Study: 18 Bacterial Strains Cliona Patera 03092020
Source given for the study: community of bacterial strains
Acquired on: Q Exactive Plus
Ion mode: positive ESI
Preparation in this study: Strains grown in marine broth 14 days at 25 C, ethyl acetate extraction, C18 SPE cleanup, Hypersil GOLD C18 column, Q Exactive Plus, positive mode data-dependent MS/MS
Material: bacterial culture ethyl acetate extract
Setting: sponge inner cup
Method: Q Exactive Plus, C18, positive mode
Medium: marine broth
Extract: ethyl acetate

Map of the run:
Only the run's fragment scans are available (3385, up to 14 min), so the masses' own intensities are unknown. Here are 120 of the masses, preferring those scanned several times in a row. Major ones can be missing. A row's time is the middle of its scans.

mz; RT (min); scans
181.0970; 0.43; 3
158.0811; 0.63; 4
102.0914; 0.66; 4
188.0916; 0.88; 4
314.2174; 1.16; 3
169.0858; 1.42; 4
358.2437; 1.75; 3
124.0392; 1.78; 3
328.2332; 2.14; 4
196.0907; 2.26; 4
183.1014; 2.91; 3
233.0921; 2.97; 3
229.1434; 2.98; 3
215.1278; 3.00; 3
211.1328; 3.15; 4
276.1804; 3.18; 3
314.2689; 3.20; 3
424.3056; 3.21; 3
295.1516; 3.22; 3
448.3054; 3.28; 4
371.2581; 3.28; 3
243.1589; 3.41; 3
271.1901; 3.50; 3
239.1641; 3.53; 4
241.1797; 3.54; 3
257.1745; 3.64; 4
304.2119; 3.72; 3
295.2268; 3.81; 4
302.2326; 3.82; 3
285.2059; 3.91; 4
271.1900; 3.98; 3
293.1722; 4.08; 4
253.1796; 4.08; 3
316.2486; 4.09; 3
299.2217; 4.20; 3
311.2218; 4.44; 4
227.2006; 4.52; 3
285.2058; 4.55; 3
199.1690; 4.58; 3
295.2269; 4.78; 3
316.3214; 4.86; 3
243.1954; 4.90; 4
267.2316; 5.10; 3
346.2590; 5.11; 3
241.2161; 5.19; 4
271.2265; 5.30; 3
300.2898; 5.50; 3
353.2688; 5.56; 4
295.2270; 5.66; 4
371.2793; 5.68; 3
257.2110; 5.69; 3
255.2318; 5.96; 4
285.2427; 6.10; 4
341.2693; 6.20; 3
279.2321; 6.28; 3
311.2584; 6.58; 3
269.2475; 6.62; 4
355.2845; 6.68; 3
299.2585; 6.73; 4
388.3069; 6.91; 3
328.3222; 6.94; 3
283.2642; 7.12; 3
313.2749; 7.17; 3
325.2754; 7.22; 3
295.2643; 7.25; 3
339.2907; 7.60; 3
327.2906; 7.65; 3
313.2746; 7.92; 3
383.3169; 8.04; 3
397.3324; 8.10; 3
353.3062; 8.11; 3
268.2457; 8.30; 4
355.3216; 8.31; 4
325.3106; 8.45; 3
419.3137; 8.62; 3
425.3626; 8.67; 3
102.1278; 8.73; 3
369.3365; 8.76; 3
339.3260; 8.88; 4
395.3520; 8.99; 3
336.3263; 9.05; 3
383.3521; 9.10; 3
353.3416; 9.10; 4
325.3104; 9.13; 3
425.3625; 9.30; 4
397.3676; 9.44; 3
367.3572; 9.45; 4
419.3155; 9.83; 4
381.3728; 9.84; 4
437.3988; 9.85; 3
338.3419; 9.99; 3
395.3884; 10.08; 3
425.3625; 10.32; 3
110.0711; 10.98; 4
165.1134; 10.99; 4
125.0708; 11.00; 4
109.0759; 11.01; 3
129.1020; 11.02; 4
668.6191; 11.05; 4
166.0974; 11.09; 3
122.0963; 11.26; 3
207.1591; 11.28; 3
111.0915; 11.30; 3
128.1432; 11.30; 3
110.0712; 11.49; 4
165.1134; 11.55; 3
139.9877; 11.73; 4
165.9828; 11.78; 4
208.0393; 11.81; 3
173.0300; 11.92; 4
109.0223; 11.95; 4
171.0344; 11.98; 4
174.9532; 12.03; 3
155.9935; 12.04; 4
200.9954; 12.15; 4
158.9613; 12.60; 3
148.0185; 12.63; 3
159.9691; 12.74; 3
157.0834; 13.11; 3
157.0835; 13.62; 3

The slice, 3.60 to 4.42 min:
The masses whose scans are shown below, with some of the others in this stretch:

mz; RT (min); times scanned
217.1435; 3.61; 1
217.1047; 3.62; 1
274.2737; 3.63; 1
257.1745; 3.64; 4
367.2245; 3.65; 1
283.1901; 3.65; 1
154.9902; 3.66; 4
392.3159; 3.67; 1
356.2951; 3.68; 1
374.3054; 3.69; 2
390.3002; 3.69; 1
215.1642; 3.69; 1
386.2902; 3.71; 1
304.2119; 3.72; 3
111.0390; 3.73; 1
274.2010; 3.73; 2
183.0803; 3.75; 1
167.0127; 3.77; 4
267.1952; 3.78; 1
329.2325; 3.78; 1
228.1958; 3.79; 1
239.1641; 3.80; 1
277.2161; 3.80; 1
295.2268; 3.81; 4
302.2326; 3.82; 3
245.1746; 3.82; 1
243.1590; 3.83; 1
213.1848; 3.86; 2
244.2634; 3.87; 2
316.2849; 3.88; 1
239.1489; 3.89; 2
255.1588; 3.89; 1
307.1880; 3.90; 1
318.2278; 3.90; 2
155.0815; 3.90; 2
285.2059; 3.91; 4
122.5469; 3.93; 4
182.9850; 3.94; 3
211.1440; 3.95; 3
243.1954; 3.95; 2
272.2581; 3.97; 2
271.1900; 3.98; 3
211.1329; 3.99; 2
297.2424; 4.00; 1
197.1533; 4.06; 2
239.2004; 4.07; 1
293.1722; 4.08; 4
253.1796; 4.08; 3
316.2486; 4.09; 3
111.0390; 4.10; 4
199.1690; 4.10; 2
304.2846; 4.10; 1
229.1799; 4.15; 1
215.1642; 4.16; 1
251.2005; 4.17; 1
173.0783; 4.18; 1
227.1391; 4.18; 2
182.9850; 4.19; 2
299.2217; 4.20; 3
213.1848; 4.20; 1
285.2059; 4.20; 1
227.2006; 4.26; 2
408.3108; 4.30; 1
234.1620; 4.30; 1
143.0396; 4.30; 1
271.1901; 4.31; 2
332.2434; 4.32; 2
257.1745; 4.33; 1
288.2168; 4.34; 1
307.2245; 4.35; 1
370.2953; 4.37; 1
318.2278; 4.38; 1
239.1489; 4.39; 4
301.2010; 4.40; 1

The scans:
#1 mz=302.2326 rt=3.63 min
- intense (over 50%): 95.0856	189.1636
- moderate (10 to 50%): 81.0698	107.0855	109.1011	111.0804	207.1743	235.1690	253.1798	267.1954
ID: C16H32NO4+; most likely C16H28O4 as [M+NH4]+. No structure assigned. Confidence 0.96.
Annotated peaks:
81.0698 C6H9+
95.0856 C7H11+
107.0855 C8H11+
109.1011 C8H13+
111.0804 C7H11O+
189.1636 C14H21+
207.1743 C14H23O+
235.1690 C15H23O2+
253.1798 C15H25O3+
267.1954 C16H27O3+ (loss of H2O + NH3)

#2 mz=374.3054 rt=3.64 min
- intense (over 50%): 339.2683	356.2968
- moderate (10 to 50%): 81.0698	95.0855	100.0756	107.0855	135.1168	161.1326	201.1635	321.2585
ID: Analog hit: ChenoDeoxyCholic acid | CC(CCC(=O)O)C1CCC2C3C(O)CC4CC(O)CCC4(C)C3CCC12C | [M+H-H2O]+ | delta -0.9840 | +HN -O. Ion formula C24H40NO2+. Probably O replaced by NH (such as acid to amide); the site is not known. The scaffold is a hypothesis.
Annotated peaks:
81.0698 C6H9+
95.0855 C7H11+
100.0756 C5H10NO+
107.0855 C8H11+
135.1168 C10H15+
161.1326 C12H17+
201.1635 C15H21+
321.2585 C24H33+ (loss of 2 H2O + NH3)
339.2683 C24H35O+ (loss of H2O + NH3)
356.2968 C24H38NO+ (loss of H2O)

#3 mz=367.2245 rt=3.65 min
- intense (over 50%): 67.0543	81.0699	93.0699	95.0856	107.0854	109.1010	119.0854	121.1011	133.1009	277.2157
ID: By mass alone: 133.1009 C10H13+, 119.0854 C9H11+, 109.1010 C8H13+, 107.0854 C8H11+, 95.0856 C7H11+, 93.0699 C7H9+, 81.0699 C6H9+, 67.0543 C5H7+. Tentative formulas, best first: C17H36O6P+ 0.32; C22H32NaO3+ 0.13. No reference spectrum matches.

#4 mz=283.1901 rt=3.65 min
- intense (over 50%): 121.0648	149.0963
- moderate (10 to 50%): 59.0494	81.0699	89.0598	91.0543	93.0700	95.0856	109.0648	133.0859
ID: C16H27O4+; most likely C16H26O4 as [M+H]+. No structure assigned. Confidence 0.95.
Annotated peaks:
59.0494 C3H7O+
81.0699 C6H9+
91.0543 C7H7+
93.0700 C7H9+
95.0856 C7H11+
109.0648 C7H9O+
121.0648 C8H9O+
149.0963 C10H13O+

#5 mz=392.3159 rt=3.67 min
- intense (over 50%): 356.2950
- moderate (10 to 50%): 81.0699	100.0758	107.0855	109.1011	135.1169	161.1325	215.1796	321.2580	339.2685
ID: Ion formula C24H42NO3+; adduct and structure open. Confidence 0.93. Class: Steroids and steroid derivatives.
Annotated peaks:
81.0699 C6H9+
100.0758 C5H10NO+
107.0855 C8H11+
109.1011 C8H13+
135.1169 C10H15+
161.1325 C12H17+
215.1796 C16H23+
321.2580 C24H33+
339.2685 C24H35O+ (loss of 2 H2O + NH3)
356.2950 C24H38NO+ (loss of 2 H2O)

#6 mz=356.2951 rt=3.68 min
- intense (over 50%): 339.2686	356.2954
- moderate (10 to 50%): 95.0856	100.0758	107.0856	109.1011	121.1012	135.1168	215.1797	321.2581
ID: Ion formula C24H38NO+; adduct and structure open. Confidence 0.99. Class: Steroids and steroid derivatives.
Annotated peaks:
95.0856 C7H11+
100.0758 C5H10NO+
107.0856 C8H11+
109.1011 C8H13+
135.1168 C10H15+
215.1797 C16H23+
321.2581 C24H33+ (loss of H2O + NH3)
339.2686 C24H35O+ (loss of NH3)
356.2954 C24H38NO+ precursor

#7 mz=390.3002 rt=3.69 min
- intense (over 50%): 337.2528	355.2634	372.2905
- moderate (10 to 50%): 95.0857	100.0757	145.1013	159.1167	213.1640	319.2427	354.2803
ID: Ion formula C24H40NO3+; adduct and structure open. Confidence 1.00.
Annotated peaks:
95.0857 C7H11+
100.0757 C5H10NO+
145.1013 C11H13+
159.1167 C12H15+
213.1640 C16H21+
319.2427 C24H31+
337.2528 C24H33O+ (loss of 2 H2O + NH3)
354.2803 C24H36NO+ (loss of 2 H2O)
355.2634 C24H35O2+ (loss of H2O + NH3)
372.2905 C24H38NO2+ (loss of H2O)

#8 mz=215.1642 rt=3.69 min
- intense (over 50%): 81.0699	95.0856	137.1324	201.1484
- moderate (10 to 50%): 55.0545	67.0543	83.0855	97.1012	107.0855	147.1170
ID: C12H23O3+; most likely C12H22O3 as [M+H]+. No structure assigned. Confidence 0.98.
Annotated peaks:
55.0545 C4H7+
67.0543 C5H7+
81.0699 C6H9+
83.0855 C6H11+
95.0856 C7H11+
97.1012 C7H13+
107.0855 C8H11+
137.1324 C10H17+ (loss of C2H6O3)
147.1170 C11H15+
201.1484 C11H21O3+ (loss of CH2)

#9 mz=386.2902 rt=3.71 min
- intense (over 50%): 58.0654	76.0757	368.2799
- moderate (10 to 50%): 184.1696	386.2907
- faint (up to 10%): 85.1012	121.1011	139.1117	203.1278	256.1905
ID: C21H40NO5+; most likely C21H39NO5 as [M+H]+. No structure assigned. Confidence 0.83.
Annotated peaks:
58.0654 C3H8N+
76.0757 C3H10NO+
85.1012 C6H13+
139.1117 C9H15O+
184.1696 C11H22NO+
203.1278 C10H19O4+
256.1905 C14H26NO3+
368.2799 C21H38NO4+ (loss of H2O)
386.2907 C21H40NO5+ precursor

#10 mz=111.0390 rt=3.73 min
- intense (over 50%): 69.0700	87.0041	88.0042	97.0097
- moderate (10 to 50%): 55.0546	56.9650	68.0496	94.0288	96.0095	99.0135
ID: No formula scored well. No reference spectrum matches.

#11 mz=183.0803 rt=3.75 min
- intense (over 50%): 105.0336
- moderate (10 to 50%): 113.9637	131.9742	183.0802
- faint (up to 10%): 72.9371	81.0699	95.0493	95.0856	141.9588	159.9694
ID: [M+H]+ of C13H10O, probably Benzophenone, O=C(c1ccccc1)c1ccccc1. Confidence 0.72.
Chance of each structure for C13H10O [M+H]+:
72% Benzophenone, O=C(c1ccccc1)c1ccccc1
4% C=C1C=CC=C1C(=O)c1ccccc1 (in silico)
24% other
Annotated peaks:
95.0493 C6H7O+ (loss of C7H4)
105.0336 C7H5O+ benzoyl
183.0802 C13H11O+ precursor

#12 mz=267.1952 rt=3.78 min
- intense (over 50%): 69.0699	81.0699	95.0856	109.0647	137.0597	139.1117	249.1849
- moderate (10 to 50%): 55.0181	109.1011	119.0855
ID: Appears at about the same time as scan 1, and together they fit one molecule, C16H28O4, as [M+NH4]+ there and [M+H-H2O]+ here. That would make the ion C16H27O3+.
Annotated peaks:
55.0181 C3H3O+
69.0699 C5H9+
81.0699 C6H9+
95.0856 C7H11+
109.0647 C7H9O+
109.1011 C8H13+
119.0855 C9H11+
137.0597 C8H9O2+
139.1117 C9H15O+
249.1849 C16H25O2+ (loss of H2O)

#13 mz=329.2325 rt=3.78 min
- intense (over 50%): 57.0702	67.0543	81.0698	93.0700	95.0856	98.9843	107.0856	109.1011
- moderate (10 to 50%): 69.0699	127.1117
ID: Best ion formula, uncertain: C18H33O5+. Confidence 0.83.
Annotated peaks:
57.0702 C4H9+
67.0543 C5H7+
69.0699 C5H9+
81.0698 C6H9+
93.0700 C7H9+
95.0856 C7H11+
107.0856 C8H11+
109.1011 C8H13+
127.1117 C8H15O+

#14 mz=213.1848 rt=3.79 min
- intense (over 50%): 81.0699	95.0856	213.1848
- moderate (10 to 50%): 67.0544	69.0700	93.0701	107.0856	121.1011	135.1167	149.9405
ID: C13H25O2+; most likely C13H24O2 as [M+H]+. No structure assigned. Confidence 0.90.
Annotated peaks:
67.0544 C5H7+
69.0700 C5H9+
81.0699 C6H9+
93.0701 C7H9+
95.0856 C7H11+
107.0856 C8H11+
135.1167 C10H15+
213.1848 C13H25O2+ precursor

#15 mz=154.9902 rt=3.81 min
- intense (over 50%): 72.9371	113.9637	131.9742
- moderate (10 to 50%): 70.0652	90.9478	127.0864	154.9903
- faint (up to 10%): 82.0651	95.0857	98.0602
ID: Likely inorganic or metal-containing ion. Confidence 0.80.

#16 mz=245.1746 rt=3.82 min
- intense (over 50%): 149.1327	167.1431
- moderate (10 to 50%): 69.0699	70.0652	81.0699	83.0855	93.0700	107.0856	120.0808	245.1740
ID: By mass alone: 120.0808 C8H10N+, 83.0855 C6H11+, 81.0699 C6H9+, 70.0652 C4H8N+, 69.0699 C5H9+. No formula scored well. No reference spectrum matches.

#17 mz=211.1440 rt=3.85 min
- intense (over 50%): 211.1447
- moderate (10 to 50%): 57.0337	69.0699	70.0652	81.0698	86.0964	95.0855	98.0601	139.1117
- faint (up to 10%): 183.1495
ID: [M+H]+ of C11H18N2O2; a weak lead is Cyclo(proline-leucine), CC(C)CC1NC(=O)C2CCCN2C1=O or something close to it. Confidence 0.66. Class: Carboxylic acids and derivatives.
Annotated peaks:
57.0337 C3H5O+
69.0699 C5H9+
70.0652 C4H8N+
81.0698 C6H9+
86.0964 C5H12N+
95.0855 C7H11+
98.0601 C5H8NO+
139.1117 C9H15O+ (loss of C2H4N2O)
183.1495 C10H19N2O+ (loss of CO)
211.1447 C11H19N2O2+ precursor

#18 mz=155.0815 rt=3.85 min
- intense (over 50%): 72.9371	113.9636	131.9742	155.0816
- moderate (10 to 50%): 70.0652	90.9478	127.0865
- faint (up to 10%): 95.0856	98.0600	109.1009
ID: Ion formula C7H11N2O2+; adduct and structure open. Much of the strong signal is not assigned to this ion.

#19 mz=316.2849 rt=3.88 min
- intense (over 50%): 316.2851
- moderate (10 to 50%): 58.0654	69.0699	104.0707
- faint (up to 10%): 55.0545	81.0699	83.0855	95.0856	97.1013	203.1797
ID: Best ion formula, uncertain: C18H38NO3+. Confidence 0.86.
Annotated peaks:
55.0545 C4H7+
58.0654 C3H8N+
69.0699 C5H9+
81.0699 C6H9+
83.0855 C6H11+
95.0856 C7H11+
97.1013 C7H13+
104.0707 C4H10NO2+
203.1797 C15H23+
316.2851 C18H38NO3+ precursor

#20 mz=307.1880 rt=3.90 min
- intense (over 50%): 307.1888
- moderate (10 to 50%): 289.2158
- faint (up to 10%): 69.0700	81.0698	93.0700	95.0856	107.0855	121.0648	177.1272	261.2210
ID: This mass peaks at the same time as that of scan 1, and together they fit one molecule, C16H28O4, as [M+NH4]+ there and [M+Na]+ here. The ion is then C16H28NaO4+.
Annotated peaks:
69.0700 C5H9+
81.0698 C6H9+
93.0700 C7H9+
95.0856 C7H11+
107.0855 C8H11+
121.0648 C8H9O+
177.1272 C12H17O+
307.1888 C16H28NaO4+ precursor

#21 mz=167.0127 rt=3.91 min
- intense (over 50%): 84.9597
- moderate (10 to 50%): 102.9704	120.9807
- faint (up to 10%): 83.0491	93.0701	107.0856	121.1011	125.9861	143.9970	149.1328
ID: Likely inorganic or metal-containing ion. Confidence 0.80.

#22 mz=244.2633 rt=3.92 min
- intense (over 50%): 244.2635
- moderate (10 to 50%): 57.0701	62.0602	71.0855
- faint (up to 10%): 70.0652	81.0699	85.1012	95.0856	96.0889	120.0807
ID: C15H34NO+; most likely C15H33NO as [M+H]+. No structure assigned. Confidence 0.88.
Annotated peaks:
57.0701 C4H9+
62.0602 C2H8NO+
70.0652 C4H8N+
71.0855 C5H11+
81.0699 C6H9+
85.1012 C6H13+
95.0856 C7H11+
244.2635 C15H34NO+ precursor

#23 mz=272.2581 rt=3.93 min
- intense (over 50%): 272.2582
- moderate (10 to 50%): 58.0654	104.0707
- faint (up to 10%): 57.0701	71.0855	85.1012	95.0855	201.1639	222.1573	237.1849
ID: Likely 2-(Dodecyldimethylammonio)acetate, CCCCCCCCCCCC[N+](C)(C)CC(=O)[O-] or a close isomer (C16H33NO2, [M+H]+). Confidence 0.80. Class: Carboxylic acids and derivatives.
Annotated peaks:
57.0701 C4H9+
58.0654 C3H8N+
71.0855 C5H11+
85.1012 C6H13+
95.0855 C7H11+
104.0707 C4H10NO2+
272.2582 C16H34NO2+ precursor

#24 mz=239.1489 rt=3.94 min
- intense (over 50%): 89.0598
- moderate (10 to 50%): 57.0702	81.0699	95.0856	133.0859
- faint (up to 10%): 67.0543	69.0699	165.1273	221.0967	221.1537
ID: [M+H]+ of C10H22O6, probably pentaethylene glycol, OCCOCCOCCOCCOCCO. Confidence 0.76.
Chance of each structure for C10H22O6 [M+H]+:
76% pentaethylene glycol, OCCOCCOCCOCCOCCO
24% other
Annotated peaks:
57.0702 C4H9+
67.0543 C5H7+
69.0699 C5H9+
81.0699 C6H9+
89.0598 C4H9O2+ (piece *CCOCCO)
95.0856 C7H11+
133.0859 C6H13O3+ (piece *CCOCCOCCO)

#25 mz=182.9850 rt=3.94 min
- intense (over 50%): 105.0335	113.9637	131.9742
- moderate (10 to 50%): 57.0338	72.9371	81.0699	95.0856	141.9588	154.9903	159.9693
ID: Likely inorganic or metal-containing ion. A better scan would help confirm this. Confidence 0.78.

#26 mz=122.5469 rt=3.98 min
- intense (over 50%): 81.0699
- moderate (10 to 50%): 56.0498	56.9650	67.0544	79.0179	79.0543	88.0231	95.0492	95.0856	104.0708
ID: No formula scored well. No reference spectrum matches.

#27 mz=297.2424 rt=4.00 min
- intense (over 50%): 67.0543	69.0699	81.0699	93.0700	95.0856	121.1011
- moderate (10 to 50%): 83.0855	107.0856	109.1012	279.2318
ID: Tentatively the lipid FA 18:1;O2 (C18H34O4, [M+H-H2O]+). Confidence 0.53.
Annotated peaks:
67.0543 C5H7+
69.0699 C5H9+
81.0699 C6H9+
83.0855 C6H11+
93.0700 C7H9+
95.0856 C7H11+
107.0856 C8H11+
109.1012 C8H13+
279.2318 C18H31O2+ (loss of H2O)

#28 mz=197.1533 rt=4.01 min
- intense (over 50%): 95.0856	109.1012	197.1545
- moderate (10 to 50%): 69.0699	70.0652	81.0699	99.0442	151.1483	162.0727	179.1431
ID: Neutral losses: H2O to 179.1431, CH2O2 to 151.1483. By mass alone: 151.1483 C11H19+, 109.1012 C8H13+, 99.0442 C5H7O2+, 95.0856 C7H11+, 81.0699 C6H9+, 69.0699 C5H9+. No formula scored well. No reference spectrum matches.

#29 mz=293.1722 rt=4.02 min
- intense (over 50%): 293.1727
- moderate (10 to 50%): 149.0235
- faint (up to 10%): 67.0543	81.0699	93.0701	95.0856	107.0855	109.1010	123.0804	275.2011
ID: Best ion formula, uncertain: C15H26NaO4+. Confidence 0.85.
Annotated peaks:
67.0543 C5H7+
81.0699 C6H9+
93.0701 C7H9+
95.0856 C7H11+
107.0855 C8H11+
109.1010 C8H13+
123.0804 C8H11O+
293.1727 C15H26NaO4+ precursor

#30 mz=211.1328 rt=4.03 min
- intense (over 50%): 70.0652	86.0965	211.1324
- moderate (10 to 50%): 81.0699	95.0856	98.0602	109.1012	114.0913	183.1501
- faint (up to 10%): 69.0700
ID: By mass alone: 109.1012 C8H13+, 95.0856 C7H11+, 86.0965 C5H12N+, 81.0699 C6H9+, 69.0700 C5H9+. No formula scored well. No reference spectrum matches.

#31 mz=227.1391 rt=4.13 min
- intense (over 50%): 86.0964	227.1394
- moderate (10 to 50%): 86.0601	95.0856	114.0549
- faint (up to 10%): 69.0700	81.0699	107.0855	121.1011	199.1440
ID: [M+H]+ of C11H18N2O3; a weak lead is cyclo(L-Leu-L-4-Hyp), CC(C)CC1NC(=O)C2CC(O)CN2C1=O or something close to it. Confidence 0.51. Class: Carboxylic acids and derivatives.
Chance of each structure for C11H18N2O3 [M+H]+:
10% cyclo(L-Leu-L-4-Hyp), CC(C)CC1NC(=O)C2CC(O)CN2C1=O
6% CC(C)CC1NC(=O)C2C(O)CCN2C1=O
5% CCC(C)C1NC(=O)C2CC(O)CN2C1=O
5% CCC(C)C1NC(=O)C2C(O)CCN2C1=O
74% other
Annotated peaks:
69.0700 C5H9+
81.0699 C6H9+
86.0601 C4H8NO+
86.0964 C5H12N+
95.0856 C7H11+
107.0855 C8H11+
114.0549 C5H8NO2+
199.1440 C10H19N2O2+ (loss of CO)
227.1394 C11H19N2O3+ precursor

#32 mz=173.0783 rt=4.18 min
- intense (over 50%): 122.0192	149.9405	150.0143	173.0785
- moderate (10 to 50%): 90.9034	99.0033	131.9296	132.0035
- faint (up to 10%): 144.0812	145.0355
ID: Best ion formula, uncertain: C6H14NaO4+. The call may need more than this one scan. Much of the strong signal is not assigned to this ion.

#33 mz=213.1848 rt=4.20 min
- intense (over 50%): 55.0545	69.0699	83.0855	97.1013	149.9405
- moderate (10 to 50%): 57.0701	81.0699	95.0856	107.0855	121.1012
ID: C13H25O2+; most likely C13H24O2 as [M+H]+. No structure assigned. Confidence 0.73.
Annotated peaks:
55.0545 C4H7+
57.0701 C4H9+
69.0699 C5H9+
81.0699 C6H9+
83.0855 C6H11+
95.0856 C7H11+
97.1013 C7H13+
107.0855 C8H11+

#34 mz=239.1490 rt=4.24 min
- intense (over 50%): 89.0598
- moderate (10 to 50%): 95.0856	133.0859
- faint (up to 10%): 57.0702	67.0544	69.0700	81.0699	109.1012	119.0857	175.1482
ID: [M+H]+ of C10H22O6, probably pentaethylene glycol, OCCOCCOCCOCCOCCO. Confidence 0.84. Class: Organooxygen compounds.
Chance of each structure for C10H22O6 [M+H]+:
84% pentaethylene glycol, OCCOCCOCCOCCOCCO
16% other
Annotated peaks:
57.0702 C4H9+
67.0544 C5H7+
69.0700 C5H9+
81.0699 C6H9+
89.0598 C4H9O2+ (piece *CCOCCO)
95.0856 C7H11+
109.1012 C8H13+
119.0857 C9H11+
133.0859 C6H13O3+ (piece *CCOCCOCCO)

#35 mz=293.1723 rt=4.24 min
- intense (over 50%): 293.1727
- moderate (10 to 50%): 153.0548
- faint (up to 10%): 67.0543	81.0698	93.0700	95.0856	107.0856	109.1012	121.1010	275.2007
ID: C15H26NaO4+; most likely C15H26O4 as [M+Na]+. No structure assigned. This ion alone may not settle the call. Confidence 0.89.
Annotated peaks:
67.0543 C5H7+
81.0698 C6H9+
93.0700 C7H9+
95.0856 C7H11+
107.0856 C8H11+
109.1012 C8H13+
153.0548 C8H9O3+
293.1727 C15H26NaO4+ precursor

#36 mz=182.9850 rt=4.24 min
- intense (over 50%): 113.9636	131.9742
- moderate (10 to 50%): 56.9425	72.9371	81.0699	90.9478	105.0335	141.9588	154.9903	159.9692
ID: Probably not a sample metabolite as such: iron adduct ion, FeC5H7N2O2+. A better scan would help confirm this. Confidence 0.89.

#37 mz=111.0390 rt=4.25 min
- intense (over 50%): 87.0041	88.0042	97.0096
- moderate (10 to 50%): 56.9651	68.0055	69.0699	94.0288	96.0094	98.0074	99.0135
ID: No formula scored well. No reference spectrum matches.

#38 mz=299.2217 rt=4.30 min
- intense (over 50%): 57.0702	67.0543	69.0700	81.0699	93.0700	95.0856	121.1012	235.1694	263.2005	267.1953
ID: Tentatively the lipid FA 16:2;O2 methyl ester (C17H30O4, [M+H]+). Confidence 0.53.
Annotated peaks:
57.0702 C4H9+
67.0543 C5H7+
69.0700 C5H9+
81.0699 C6H9+
93.0700 C7H9+
95.0856 C7H11+
235.1694 C15H23O2+
263.2005 C17H27O2+ (loss of 2 H2O)
267.1953 C16H27O3+ (loss of CH4O)

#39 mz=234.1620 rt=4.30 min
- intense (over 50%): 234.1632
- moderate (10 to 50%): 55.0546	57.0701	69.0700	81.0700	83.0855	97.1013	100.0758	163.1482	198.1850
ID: Best ion formula, uncertain: C12H25ClNO+. Confidence 0.54.
Chance of each structure for C12H24ClNO [M+H]+:
37% 12-chlorododecanamide, NC(=O)CCCCCCCCCCCCl
63% other
Annotated peaks:
55.0546 C4H7+
57.0701 C4H9+
69.0700 C5H9+
81.0700 C6H9+
83.0855 C6H11+
97.1013 C7H13+
100.0758 C5H10NO+
198.1850 C12H24NO+ (loss of HCl)
234.1632 C12H25ClNO+ precursor

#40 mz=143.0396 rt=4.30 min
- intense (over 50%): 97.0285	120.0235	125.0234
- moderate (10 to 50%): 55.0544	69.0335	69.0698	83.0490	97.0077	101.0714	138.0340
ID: By mass alone: 69.0698 C5H9+, 69.0335 C4H5O+. No formula scored well. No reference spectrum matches.

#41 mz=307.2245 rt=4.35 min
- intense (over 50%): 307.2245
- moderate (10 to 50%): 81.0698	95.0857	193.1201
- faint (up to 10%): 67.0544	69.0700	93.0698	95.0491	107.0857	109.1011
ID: By mass alone: 109.1011 C8H13+, 107.0857 C8H11+, 95.0857 C7H11+, 93.0698 C7H9+, 81.0698 C6H9+, 69.0700 C5H9+, 67.0544 C5H7+. No formula scored well. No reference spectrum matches.

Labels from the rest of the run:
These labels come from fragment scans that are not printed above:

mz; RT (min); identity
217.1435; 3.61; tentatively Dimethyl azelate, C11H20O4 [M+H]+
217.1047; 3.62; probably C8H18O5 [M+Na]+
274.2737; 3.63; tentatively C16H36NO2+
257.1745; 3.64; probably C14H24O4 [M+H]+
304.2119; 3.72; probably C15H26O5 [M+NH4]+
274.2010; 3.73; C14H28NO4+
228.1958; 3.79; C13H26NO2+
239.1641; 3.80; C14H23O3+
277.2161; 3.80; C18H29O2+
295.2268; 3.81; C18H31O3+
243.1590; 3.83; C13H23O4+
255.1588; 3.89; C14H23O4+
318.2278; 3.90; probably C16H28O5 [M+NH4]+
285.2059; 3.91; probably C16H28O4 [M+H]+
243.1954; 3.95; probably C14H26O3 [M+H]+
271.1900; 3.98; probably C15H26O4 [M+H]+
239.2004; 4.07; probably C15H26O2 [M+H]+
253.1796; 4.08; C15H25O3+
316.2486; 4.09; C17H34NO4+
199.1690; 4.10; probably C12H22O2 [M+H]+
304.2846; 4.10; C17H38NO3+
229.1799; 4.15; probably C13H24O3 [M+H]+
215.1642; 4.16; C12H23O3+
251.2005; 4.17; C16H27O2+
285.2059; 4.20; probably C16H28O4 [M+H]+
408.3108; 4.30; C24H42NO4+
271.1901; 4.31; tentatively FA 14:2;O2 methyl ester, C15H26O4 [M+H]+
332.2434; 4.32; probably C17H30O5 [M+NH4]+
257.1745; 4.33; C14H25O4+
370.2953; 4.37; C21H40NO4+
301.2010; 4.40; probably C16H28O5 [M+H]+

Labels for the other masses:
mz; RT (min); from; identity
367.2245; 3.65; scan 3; unknown
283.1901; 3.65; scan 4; probably C16H26O4 [M+H]+
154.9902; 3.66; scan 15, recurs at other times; probably an inorganic or metal-containing ion (perhaps background, or a peak's tail)
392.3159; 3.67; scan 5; C24H42NO3+
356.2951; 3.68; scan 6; C24H38NO+
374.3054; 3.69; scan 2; C24H40NO2+
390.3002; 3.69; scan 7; C24H40NO3+
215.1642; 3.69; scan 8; probably C12H22O3 [M+H]+
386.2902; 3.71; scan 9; probably C21H39NO5 [M+H]+
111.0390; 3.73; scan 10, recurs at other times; unknown (perhaps background, or a peak's tail)
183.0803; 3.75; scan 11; likely Benzophenone, C13H10O [M+H]+, usually a lab contaminant
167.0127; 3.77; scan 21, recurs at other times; probably an inorganic or metal-containing ion (perhaps background, or a peak's tail)
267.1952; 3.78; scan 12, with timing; probably [M+H-H2O]+ of the molecule that gives 302.2326 (C16H28O4)
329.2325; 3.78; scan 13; tentatively C18H33O5+
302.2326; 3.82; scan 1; probably C16H28O4 [M+NH4]+
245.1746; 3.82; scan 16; unknown
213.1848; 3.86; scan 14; probably C13H24O2 [M+H]+
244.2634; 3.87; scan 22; probably C15H33NO [M+H]+
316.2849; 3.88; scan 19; tentatively C18H38NO3+
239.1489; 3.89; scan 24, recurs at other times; likely pentaethylene glycol, C10H22O6 [M+H]+, usually a lab contaminant (perhaps background, or a peak's tail)
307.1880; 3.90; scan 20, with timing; probably [M+Na]+ of the molecule that gives 302.2326 (C16H28O4)
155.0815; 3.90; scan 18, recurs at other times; probably C7H11N2O2+ (the spectrum may be mixed) (perhaps background, or a peak's tail)
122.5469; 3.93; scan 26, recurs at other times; unknown (perhaps background, or a peak's tail)
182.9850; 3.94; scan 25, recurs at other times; probably an inorganic or metal-containing ion (perhaps background, or a peak's tail)
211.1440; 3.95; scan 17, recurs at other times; tentatively Cyclo(proline-leucine) or an isomer, C11H18N2O2 [M+H]+ (perhaps background, or a peak's tail)
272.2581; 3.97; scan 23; likely 2-(Dodecyldimethylammonio)acetate or an isomer, C16H33NO2 [M+H]+, usually a lab contaminant
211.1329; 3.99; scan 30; unknown
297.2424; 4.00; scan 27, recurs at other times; tentatively FA 18:1;O2, C18H34O4 [M+H-H2O]+ (perhaps background, or a peak's tail)
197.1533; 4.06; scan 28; unknown
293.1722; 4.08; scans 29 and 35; probably C15H26O4 [M+Na]+
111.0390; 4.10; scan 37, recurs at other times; unknown (perhaps background, or a peak's tail)
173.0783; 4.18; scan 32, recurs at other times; tentatively C6H14NaO4+ (the spectrum may be mixed) (perhaps background, or a peak's tail)
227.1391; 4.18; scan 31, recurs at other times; tentatively cyclo(L-Leu-L-4-Hyp) or an isomer, C11H18N2O3 [M+H]+ (perhaps background, or a peak's tail)
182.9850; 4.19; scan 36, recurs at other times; probably an iron adduct ion (perhaps background, or a peak's tail)
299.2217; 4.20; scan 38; tentatively FA 16:2;O2 methyl ester, C17H30O4 [M+H]+
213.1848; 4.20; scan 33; probably C13H24O2 [M+H]+
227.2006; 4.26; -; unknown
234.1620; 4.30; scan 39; tentatively C12H25ClNO+
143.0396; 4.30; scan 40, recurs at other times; unknown (perhaps background, or a peak's tail)
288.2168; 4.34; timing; probably [M+NH4]+ of the molecule that gives 271.1901 (tentatively FA 14:2;O2 methyl ester)
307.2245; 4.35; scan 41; unknown
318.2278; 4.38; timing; probably [M+NH4]+ of the molecule that gives 301.2010 (C16H28O5)
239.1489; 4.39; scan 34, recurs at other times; likely pentaethylene glycol, C10H22O6 [M+H]+, usually a lab contaminant (perhaps background, or a peak's tail)

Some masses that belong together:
- At 3.82 min, 3 masses probably come from one molecule, C16H28O4: 302.2326 [M+NH4]+, 307.1880 [M+Na]+ and 267.1952 [M+H-H2O]+.
- At 4.31 min, 2 masses probably come from one molecule, tentatively FA 14:2;O2 methyl ester (C15H26O4): 271.1901 [M+H]+ and 288.2168 [M+NH4]+.
- At 4.40 min, 2 masses probably come from one molecule, C16H28O5: 301.2010 [M+H]+ and 318.2278 [M+NH4]+.